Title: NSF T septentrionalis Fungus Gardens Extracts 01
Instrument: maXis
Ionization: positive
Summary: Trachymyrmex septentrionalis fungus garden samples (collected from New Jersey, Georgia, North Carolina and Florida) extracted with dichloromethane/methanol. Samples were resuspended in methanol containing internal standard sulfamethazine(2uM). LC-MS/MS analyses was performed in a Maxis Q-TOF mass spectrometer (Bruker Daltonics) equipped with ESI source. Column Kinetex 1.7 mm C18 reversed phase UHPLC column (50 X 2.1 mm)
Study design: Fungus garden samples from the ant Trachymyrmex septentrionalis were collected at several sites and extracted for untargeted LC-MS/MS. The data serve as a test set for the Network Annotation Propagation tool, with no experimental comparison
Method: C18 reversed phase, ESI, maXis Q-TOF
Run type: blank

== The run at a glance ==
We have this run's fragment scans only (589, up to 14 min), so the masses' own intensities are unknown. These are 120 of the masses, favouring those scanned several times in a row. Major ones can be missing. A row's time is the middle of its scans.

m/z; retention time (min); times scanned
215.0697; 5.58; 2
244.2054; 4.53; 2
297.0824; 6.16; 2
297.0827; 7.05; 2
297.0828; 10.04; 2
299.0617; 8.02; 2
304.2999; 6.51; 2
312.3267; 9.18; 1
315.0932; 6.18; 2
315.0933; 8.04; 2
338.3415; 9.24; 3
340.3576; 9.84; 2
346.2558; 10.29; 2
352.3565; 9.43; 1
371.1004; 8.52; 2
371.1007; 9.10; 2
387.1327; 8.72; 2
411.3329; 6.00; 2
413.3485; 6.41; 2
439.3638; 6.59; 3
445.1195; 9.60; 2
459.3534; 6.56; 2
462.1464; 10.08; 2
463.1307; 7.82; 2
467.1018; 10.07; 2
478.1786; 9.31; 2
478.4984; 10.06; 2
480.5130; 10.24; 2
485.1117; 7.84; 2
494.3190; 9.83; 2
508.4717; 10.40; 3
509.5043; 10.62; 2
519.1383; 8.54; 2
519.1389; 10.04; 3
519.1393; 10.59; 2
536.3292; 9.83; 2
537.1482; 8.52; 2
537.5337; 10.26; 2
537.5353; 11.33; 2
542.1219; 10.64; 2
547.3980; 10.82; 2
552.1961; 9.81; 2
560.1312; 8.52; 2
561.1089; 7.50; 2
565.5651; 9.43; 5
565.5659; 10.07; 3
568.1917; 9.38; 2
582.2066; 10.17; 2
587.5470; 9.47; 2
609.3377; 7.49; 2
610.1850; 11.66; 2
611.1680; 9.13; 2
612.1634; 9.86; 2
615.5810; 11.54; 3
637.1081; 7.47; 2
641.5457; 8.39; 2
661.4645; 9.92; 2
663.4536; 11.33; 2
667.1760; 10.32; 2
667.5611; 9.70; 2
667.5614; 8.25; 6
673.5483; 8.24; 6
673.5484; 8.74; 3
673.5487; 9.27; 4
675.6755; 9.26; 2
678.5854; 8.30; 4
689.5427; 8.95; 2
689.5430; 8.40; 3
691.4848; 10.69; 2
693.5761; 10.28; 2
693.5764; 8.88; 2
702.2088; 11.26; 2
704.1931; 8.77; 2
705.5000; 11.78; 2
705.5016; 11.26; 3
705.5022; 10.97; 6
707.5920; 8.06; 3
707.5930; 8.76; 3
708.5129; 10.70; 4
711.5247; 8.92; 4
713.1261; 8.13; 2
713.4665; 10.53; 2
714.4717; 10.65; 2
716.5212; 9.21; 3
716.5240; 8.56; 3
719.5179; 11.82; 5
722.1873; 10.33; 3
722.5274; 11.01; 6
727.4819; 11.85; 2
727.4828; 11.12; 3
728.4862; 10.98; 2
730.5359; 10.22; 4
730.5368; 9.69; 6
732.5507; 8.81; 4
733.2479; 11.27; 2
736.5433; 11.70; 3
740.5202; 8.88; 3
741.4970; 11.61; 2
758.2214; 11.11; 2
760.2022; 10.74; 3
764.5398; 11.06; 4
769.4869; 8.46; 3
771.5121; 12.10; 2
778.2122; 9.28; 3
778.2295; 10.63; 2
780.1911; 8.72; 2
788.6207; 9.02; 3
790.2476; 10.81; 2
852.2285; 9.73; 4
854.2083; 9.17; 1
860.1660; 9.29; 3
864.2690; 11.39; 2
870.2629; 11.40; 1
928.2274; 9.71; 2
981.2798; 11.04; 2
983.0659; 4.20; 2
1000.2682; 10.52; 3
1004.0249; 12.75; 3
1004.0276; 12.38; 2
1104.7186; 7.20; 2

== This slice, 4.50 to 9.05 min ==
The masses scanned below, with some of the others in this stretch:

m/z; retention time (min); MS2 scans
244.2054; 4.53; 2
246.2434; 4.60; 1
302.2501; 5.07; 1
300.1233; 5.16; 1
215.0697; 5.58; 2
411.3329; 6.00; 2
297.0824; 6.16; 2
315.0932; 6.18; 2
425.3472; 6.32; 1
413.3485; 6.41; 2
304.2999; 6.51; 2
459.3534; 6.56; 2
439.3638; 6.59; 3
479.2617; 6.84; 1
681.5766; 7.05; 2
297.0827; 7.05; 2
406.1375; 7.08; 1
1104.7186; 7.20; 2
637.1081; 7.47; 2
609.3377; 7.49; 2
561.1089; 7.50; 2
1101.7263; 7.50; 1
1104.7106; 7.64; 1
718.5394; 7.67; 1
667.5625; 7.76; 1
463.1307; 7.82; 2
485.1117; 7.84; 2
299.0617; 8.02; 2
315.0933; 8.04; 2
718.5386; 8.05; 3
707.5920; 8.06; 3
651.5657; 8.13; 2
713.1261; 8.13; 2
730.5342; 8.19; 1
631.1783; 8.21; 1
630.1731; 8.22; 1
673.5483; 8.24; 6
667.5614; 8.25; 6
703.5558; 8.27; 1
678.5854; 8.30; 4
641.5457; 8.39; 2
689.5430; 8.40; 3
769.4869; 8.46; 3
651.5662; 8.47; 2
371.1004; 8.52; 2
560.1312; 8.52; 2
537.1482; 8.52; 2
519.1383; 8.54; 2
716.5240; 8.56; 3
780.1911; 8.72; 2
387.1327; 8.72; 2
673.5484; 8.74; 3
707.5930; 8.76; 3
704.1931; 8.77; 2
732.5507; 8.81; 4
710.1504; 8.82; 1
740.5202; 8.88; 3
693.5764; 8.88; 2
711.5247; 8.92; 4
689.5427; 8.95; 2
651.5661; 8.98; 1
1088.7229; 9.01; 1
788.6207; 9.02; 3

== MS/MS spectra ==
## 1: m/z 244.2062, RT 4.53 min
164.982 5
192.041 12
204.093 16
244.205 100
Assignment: Ion formula probably C17H26N+. This scan alone may not settle the call.

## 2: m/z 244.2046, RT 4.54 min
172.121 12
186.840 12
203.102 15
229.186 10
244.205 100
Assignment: Ion formula probably C17H26N+. This scan alone may not settle the call.

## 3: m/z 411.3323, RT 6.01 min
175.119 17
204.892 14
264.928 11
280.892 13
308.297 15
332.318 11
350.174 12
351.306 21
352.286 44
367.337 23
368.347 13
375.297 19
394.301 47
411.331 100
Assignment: Ion formula probably C22H43N4O3+. This scan alone may not settle the call.

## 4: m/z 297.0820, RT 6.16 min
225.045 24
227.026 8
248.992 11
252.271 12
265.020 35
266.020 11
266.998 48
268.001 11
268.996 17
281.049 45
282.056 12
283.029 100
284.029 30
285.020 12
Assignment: Reads as siloxane background ion. This scan alone may not settle the call.

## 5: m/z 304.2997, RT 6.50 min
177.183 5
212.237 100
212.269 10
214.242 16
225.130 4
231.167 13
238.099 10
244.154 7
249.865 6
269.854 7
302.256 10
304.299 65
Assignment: The ion is C21H38N+.
Fragment ions: 304.299: C21H38N+ (precursor); 212.237: C14H30N+ (C7H8 lost)

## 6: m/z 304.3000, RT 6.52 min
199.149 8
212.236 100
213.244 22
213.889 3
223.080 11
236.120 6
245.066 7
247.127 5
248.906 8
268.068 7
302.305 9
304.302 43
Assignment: The ion is C21H38N+.
Fragment ions: 304.302: C21H38N+ (precursor); 212.236: C14H30N+ (C7H8 lost)

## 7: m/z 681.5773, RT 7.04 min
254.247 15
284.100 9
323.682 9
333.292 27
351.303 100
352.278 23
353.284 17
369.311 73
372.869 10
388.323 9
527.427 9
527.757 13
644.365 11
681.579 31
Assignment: The ion is C40H77N2O6+. Class: Carboxylic acids and derivatives.
Fragment ions: 681.579: C40H77N2O6+ (precursor); 369.311: C21H41N2O3+; 353.284: C25H37O+; 351.303: C26H39+; 254.247: C16H32NO+
Chance of each structure for C40H76N2O6 [M+H]+: CCCCCCCCCCCCCC(CC(=O)NC(CCCN)C(=O)O)OC(=O)C(O)CCCCCCCCC1CC1CCCCCC, p=20%; CCCCCCCCCCCCCC(CC(=O)NC(CCCN)C(=O)O)OC(=O)CC(O)CCCCCCCC1CC1CCCCCC, p=7%; not listed, p=73%

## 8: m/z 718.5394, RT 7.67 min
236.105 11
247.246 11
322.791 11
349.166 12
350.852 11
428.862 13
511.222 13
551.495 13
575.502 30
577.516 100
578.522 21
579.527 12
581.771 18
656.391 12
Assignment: Fragments are those of a phosphatidylethanolamine. Mass fits PE 34:1, C39H76NO8P, as [M+H]+. Sum composition; the individual chains are not resolved.
Fragment ions: 575.502: C37H67O4+; 236.105: C9H19NO4P+

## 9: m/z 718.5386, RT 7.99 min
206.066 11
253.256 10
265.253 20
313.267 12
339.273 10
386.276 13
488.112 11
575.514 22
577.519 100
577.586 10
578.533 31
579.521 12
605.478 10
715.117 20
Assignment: Fragments are those of a phosphatidylethanolamine. Mass fits PE 34:1, C39H76NO8P, as [M+H]+. Sum composition; the individual chains are not resolved.
Fragment ions: 577.519: C37H69O4+; 575.514: C34H72O4P+; 265.253: C18H33O+

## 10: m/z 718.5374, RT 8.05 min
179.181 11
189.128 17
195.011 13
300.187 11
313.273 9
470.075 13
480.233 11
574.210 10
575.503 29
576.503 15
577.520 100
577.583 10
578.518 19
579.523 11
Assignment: phosphatidylethanolamine; PE 34:1; C39H76NO8P; [M+H]+.
Fragment ions: 577.520: C37H69O4+; 575.503: C37H67O4+; 313.273: C19H37O3+

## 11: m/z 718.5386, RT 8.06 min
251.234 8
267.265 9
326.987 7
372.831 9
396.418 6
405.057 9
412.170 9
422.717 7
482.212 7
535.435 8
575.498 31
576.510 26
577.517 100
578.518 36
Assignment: Fragments are those of a phosphatidylethanolamine. Mass fits PE 34:1, C39H76NO8P, as [M+H]+. Only the total of carbons and double bonds is known.
Fragment ions: 577.517: C37H69O4+; 576.510: C33H71NO4P+; 535.435: C33H59O5+; 396.418: C26H54NO+

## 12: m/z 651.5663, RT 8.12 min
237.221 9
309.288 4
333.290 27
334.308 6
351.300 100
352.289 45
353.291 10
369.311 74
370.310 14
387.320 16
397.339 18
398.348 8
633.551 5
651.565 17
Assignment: Likely formula C39H74N2O5 ([M+H]+, ion C39H75N2O5+). Class: Carboxylic acids and derivatives.
Fragment ions: 651.565: C39H75N2O5+ (precursor); 387.320: C21H43N2O4+; 369.311: C21H41N2O3+; 351.300: C21H39N2O2+; 333.290: C21H37N2O+; 237.221: C16H29O+
Chance of each structure for C39H74N2O5 [M+H]+: CCCCCCCCC=CCCCCCCCC(=O)OC(CCCCCCCCCCCCC)CC(=O)NC(CCCN)C(=O)O (in silico), p=8%; CCCCCCCCC=CCCCCCCCC(=O)OC(CCCCCCCC)CCCCCCC(=O)NC(CCCN)C(=O)O, p=7%; not listed, p=85%

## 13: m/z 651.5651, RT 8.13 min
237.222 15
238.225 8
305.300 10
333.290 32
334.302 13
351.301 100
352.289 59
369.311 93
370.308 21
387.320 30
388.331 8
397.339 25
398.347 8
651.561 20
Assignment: Likely formula C39H74N2O5 ([M+H]+, ion C39H75N2O5+). Class: Carboxylic acids and derivatives.
Fragment ions: 651.561: C39H75N2O5+ (precursor); 387.320: C21H43N2O4+; 369.311: C21H41N2O3+; 351.301: C21H39N2O2+; 333.290: C21H37N2O+
Chance of each structure for C39H74N2O5 [M+H]+: CCCCCCCCC=CCCCCCCCC(=O)OC(CCCCCCCCCCCCC)CC(=O)NC(CCCN)C(=O)O (in silico), p=8%; CCCCCCCCC=CCCCCCCCC(=O)OC(CCCCCCCC)CCCCCCC(=O)NC(CCCN)C(=O)O, p=7%; not listed, p=85%

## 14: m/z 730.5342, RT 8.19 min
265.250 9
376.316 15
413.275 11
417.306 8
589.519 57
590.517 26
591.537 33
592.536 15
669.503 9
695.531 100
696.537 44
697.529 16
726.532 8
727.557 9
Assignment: [M+H]+ of PE 35:2, C40H76NO8P (rule-based lipid annotation).
Fragment ions: 589.519: C38H69O4+

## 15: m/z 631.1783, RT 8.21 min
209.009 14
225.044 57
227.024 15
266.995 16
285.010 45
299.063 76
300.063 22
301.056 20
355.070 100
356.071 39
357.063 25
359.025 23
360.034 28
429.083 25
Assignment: Reads as siloxane background ion. This scan alone may not settle the call.

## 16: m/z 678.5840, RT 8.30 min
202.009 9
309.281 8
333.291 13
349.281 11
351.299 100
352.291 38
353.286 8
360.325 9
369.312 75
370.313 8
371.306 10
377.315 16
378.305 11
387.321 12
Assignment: Ion formula probably C41H77N2O5+. The selected precursor is its M+1 isotope peak.

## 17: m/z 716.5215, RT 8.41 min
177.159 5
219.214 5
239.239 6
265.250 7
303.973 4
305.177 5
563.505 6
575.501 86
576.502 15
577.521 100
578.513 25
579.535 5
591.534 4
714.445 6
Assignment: Level 3: PE 34:2 | C39H74NO8P | [M+H]+. Sum composition; the individual chains are not resolved.
Fragment ions: 591.534: C38H71O4+; 579.535: C37H71O4+; 578.513: C36H68NO4+; 577.521: C37H69O4+; 575.501: C37H67O4+; 563.505: C36H67O4+

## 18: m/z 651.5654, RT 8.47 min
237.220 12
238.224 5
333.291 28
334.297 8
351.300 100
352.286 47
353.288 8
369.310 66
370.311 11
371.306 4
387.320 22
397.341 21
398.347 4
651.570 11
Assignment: Likely formula C39H74N2O5 ([M+H]+, ion C39H75N2O5+). Class: Carboxylic acids and derivatives.
Fragment ions: 651.570: C39H75N2O5+ (precursor); 397.341: C23H45N2O3+; 387.320: C21H43N2O4+; 369.310: C21H41N2O3+; 352.286: C21H38NO3+; 351.300: C21H39N2O2+; 333.291: C21H37N2O+; 237.220: C16H29O+
Chance of each structure for C39H74N2O5 [M+H]+: CCCCCCCCC=CCCCCCCCC(=O)OC(CCCCCCCCCCCCC)CC(=O)NC(CCCN)C(=O)O (in silico), p=8%; CCCCCCCCC=CCCCCCCCC(=O)OC(CCCCCCCC)CCCCCCC(=O)NC(CCCN)C(=O)O, p=7%; not listed, p=85%

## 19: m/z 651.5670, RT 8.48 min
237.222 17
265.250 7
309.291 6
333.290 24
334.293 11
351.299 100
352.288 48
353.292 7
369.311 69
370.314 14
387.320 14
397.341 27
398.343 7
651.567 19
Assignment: Likely formula C39H74N2O5 ([M+H]+, ion C39H75N2O5+).
Fragment ions: 651.567: C39H75N2O5+ (precursor); 397.341: C23H45N2O3+; 387.320: C21H43N2O4+; 369.311: C21H41N2O3+; 352.288: C24H36N2+•; 351.299: C21H39N2O2+; 333.290: C21H37N2O+; 309.291: C19H37N2O+
Chance of each structure for C39H74N2O5 [M+H]+: CCCCCCCCC=CCCCCCCCC(=O)OC(CCCCCCCCCCCCC)CC(=O)NC(CCCN)C(=O)O (in silico), p=8%; CCCCCCCCC=CCCCCCCCC(=O)OC(CCCCCCCC)CCCCCCC(=O)NC(CCCN)C(=O)O, p=7%; not listed, p=85%

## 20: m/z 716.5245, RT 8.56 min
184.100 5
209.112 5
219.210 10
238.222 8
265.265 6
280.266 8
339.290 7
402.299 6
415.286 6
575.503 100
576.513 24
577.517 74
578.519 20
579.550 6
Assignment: Fragments are those of a phosphatidylethanolamine. Mass fits PE 34:2, C39H74NO8P, as [M+H]+. Only the total of carbons and double bonds is known.
Fragment ions: 577.517: C37H69O4+; 576.513: C33H71NO4P+; 575.503: C37H67O4+; 339.290: C21H39O3+; 219.210: C16H27+

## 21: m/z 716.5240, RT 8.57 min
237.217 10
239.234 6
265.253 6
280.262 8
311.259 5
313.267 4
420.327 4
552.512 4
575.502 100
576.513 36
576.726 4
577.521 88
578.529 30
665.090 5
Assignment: Lipid: PE 34:2 (C39H74NO8P, [M+H]+).
Fragment ions: 577.521: C37H69O4+; 576.513: C33H71NO4P+; 575.502: C37H67O4+; 552.512: C38H66NO+; 311.259: C19H35O3+; 265.253: C18H33O+

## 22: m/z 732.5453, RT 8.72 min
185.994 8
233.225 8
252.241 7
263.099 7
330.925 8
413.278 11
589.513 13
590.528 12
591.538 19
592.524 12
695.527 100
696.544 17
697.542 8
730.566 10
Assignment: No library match. Ranked ion formulas (unconfirmed): C40H80NO6P2+, score 0.28.

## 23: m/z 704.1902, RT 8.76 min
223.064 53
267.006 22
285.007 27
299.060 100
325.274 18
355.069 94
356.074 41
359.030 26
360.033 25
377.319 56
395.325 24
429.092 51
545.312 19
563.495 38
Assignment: Reads as siloxane background ion. This scan alone may not settle the call.

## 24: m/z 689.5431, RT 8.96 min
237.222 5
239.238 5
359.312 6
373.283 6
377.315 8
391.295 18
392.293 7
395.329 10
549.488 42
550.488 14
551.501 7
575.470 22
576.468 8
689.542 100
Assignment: Likely formula C39H74N2O6 ([M+Na]+, ion C39H74N2NaO6+). Another ion of the same compound would help confirm this.
Fragment ions: 689.542: C39H74N2NaO6+ (precursor); 549.488: C35H65O4+; 395.329: C26H44NaO+; 392.293: C24H40O4+•; 391.295: C23H39N2O3+; 237.222: C16H29O+

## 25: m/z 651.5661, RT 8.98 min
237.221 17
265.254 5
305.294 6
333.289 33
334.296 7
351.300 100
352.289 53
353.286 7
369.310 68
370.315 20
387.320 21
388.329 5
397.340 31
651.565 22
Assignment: Likely formula C39H74N2O5 ([M+H]+, ion C39H75N2O5+). Class: Carboxylic acids and derivatives.
Fragment ions: 651.565: C39H75N2O5+ (precursor); 397.340: C23H45N2O3+; 387.320: C21H43N2O4+; 369.310: C21H41N2O3+; 352.289: C24H36N2+•; 351.300: C21H39N2O2+; 334.296: C18H40NO4+; 333.289: C21H37N2O+; 305.294: C20H37N2+; 237.221: C16H29O+
Chance of each structure for C39H74N2O5 [M+H]+: CCCCCCCCC=CCCCCCCCC(=O)OC(CCCCCCCCCCCCC)CC(=O)NC(CCCN)C(=O)O (in silico), p=8%; CCCCCCCCC=CCCCCCCCC(=O)OC(CCCCCCCC)CCCCCCC(=O)NC(CCCN)C(=O)O, p=7%; not listed, p=85%

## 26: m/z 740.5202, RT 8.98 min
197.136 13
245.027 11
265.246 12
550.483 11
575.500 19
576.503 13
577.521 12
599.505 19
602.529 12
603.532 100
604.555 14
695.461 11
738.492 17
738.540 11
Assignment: Ion formula probably C41H75NO8P+. This scan alone may not settle the call.
Fragment ions: 695.461: C39H68O8P+ (C2H7N lost); 603.532: C39H71O4+; 599.505: C39H67O4+; 575.500: C37H67O4+; 550.483: C34H64NO4+

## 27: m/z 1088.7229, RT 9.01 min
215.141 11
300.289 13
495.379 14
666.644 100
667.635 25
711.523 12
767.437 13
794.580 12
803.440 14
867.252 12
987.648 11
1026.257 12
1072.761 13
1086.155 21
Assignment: Ion formula probably C54H107NO18P+. This scan alone may not settle the call.
Fragment ions: 711.523: C37H75O12+; 495.379: C26H56O6P+; 300.289: C18H38NO2+
Chance of each structure for C54H106NO18P [M+H]+: MIPC t18:0/24:0, CCCCCCCCCCCCCCCCCCCCCCC(O)C(=O)NC(COP(=O)(O)OC1C(O)C(O)C(O)C(O)C1OC1OC(CO)C(O)C(O)C1O)C(O)C(O)CCCCCCCCCCCCCC, p=13%; MIPC t20:0/22:0, CCCCCCCCCCCCCCCCCCCCC(O)C(=O)NC(COP(=O)(O)OC1C(O)C(O)C(O)C(O)C1OC1OC(CO)C(O)C(O)C1O)C(O)C(O)CCCCCCCCCCCCCCCC, p=9%; not listed, p=78%

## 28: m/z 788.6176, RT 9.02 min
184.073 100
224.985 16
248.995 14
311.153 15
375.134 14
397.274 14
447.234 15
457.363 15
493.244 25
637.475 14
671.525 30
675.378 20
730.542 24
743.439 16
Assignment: PC 36:1, C44H86NO8P, [M+H]+; phosphatidylcholine by its class-specific fragments.
Fragment ions: 397.274: C26H37O3+; 184.073: C5H15NO4P+

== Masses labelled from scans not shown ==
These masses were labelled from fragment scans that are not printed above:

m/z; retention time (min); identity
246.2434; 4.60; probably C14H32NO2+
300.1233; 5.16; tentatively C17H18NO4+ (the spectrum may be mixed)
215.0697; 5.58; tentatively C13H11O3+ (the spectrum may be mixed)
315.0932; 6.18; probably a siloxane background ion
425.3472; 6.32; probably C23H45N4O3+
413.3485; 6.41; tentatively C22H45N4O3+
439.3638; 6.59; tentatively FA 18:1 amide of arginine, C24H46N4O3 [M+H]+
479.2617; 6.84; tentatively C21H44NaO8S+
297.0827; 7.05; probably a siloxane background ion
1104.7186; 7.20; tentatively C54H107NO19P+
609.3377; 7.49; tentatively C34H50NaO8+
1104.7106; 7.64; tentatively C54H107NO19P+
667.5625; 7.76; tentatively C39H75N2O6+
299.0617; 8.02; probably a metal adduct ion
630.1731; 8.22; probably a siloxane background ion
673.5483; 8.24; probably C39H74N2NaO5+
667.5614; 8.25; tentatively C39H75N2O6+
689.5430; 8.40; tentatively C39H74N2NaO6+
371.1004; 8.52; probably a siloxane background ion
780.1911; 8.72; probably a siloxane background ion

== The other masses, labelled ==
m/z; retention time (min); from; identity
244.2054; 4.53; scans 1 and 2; tentatively C17H26N+
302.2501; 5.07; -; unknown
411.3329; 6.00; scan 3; tentatively C22H43N4O3+
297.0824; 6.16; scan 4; probably a siloxane background ion
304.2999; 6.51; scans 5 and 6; C21H38N+
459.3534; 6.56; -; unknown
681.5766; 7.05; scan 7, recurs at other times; C40H77N2O6+ (perhaps background, or a peak's tail)
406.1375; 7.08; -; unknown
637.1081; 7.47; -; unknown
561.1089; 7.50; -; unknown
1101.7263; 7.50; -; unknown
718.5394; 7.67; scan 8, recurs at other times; PE 34:1, C39H76NO8P [M+H]+ (perhaps background, or a peak's tail)
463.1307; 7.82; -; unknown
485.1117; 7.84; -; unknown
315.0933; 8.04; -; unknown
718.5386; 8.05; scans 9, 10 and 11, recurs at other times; PE 34:1, C39H76NO8P [M+H]+ (perhaps background, or a peak's tail)
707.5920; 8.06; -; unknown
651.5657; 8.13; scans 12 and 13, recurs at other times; probably C39H74N2O5 [M+H]+ (perhaps background, or a peak's tail)
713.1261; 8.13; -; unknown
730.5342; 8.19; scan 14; PE 35:2, C40H76NO8P [M+H]+
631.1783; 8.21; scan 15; probably a siloxane background ion
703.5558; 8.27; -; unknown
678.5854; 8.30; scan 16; perhaps an isotope peak of C41H77N2O5+
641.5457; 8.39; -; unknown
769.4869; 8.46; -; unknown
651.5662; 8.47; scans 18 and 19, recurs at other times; probably C39H74N2O5 [M+H]+ (perhaps background, or a peak's tail)
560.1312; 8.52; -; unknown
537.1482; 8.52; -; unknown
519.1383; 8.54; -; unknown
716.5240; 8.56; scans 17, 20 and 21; PE 34:2, C39H74NO8P [M+H]+
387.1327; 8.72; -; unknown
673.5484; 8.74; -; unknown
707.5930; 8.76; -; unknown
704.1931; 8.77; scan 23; probably a siloxane background ion
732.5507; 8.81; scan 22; unknown
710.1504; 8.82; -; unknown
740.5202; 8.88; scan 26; tentatively C41H75NO8P+
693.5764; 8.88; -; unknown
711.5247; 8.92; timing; probably [M+2Na-H]+ of the molecule that gives 689.5427 (C39H74N2O6)
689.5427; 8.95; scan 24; probably C39H74N2O6 [M+Na]+
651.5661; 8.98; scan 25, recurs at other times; probably C39H74N2O5 [M+H]+ (perhaps background, or a peak's tail)
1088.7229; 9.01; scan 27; tentatively C54H107NO18P+
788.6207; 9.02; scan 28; PC 36:1, C44H86NO8P [M+H]+

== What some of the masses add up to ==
- At 8.95 min, 2 masses probably come from one molecule, C39H74N2O6: 689.5427 [M+Na]+ and 711.5247 [M+2Na-H]+.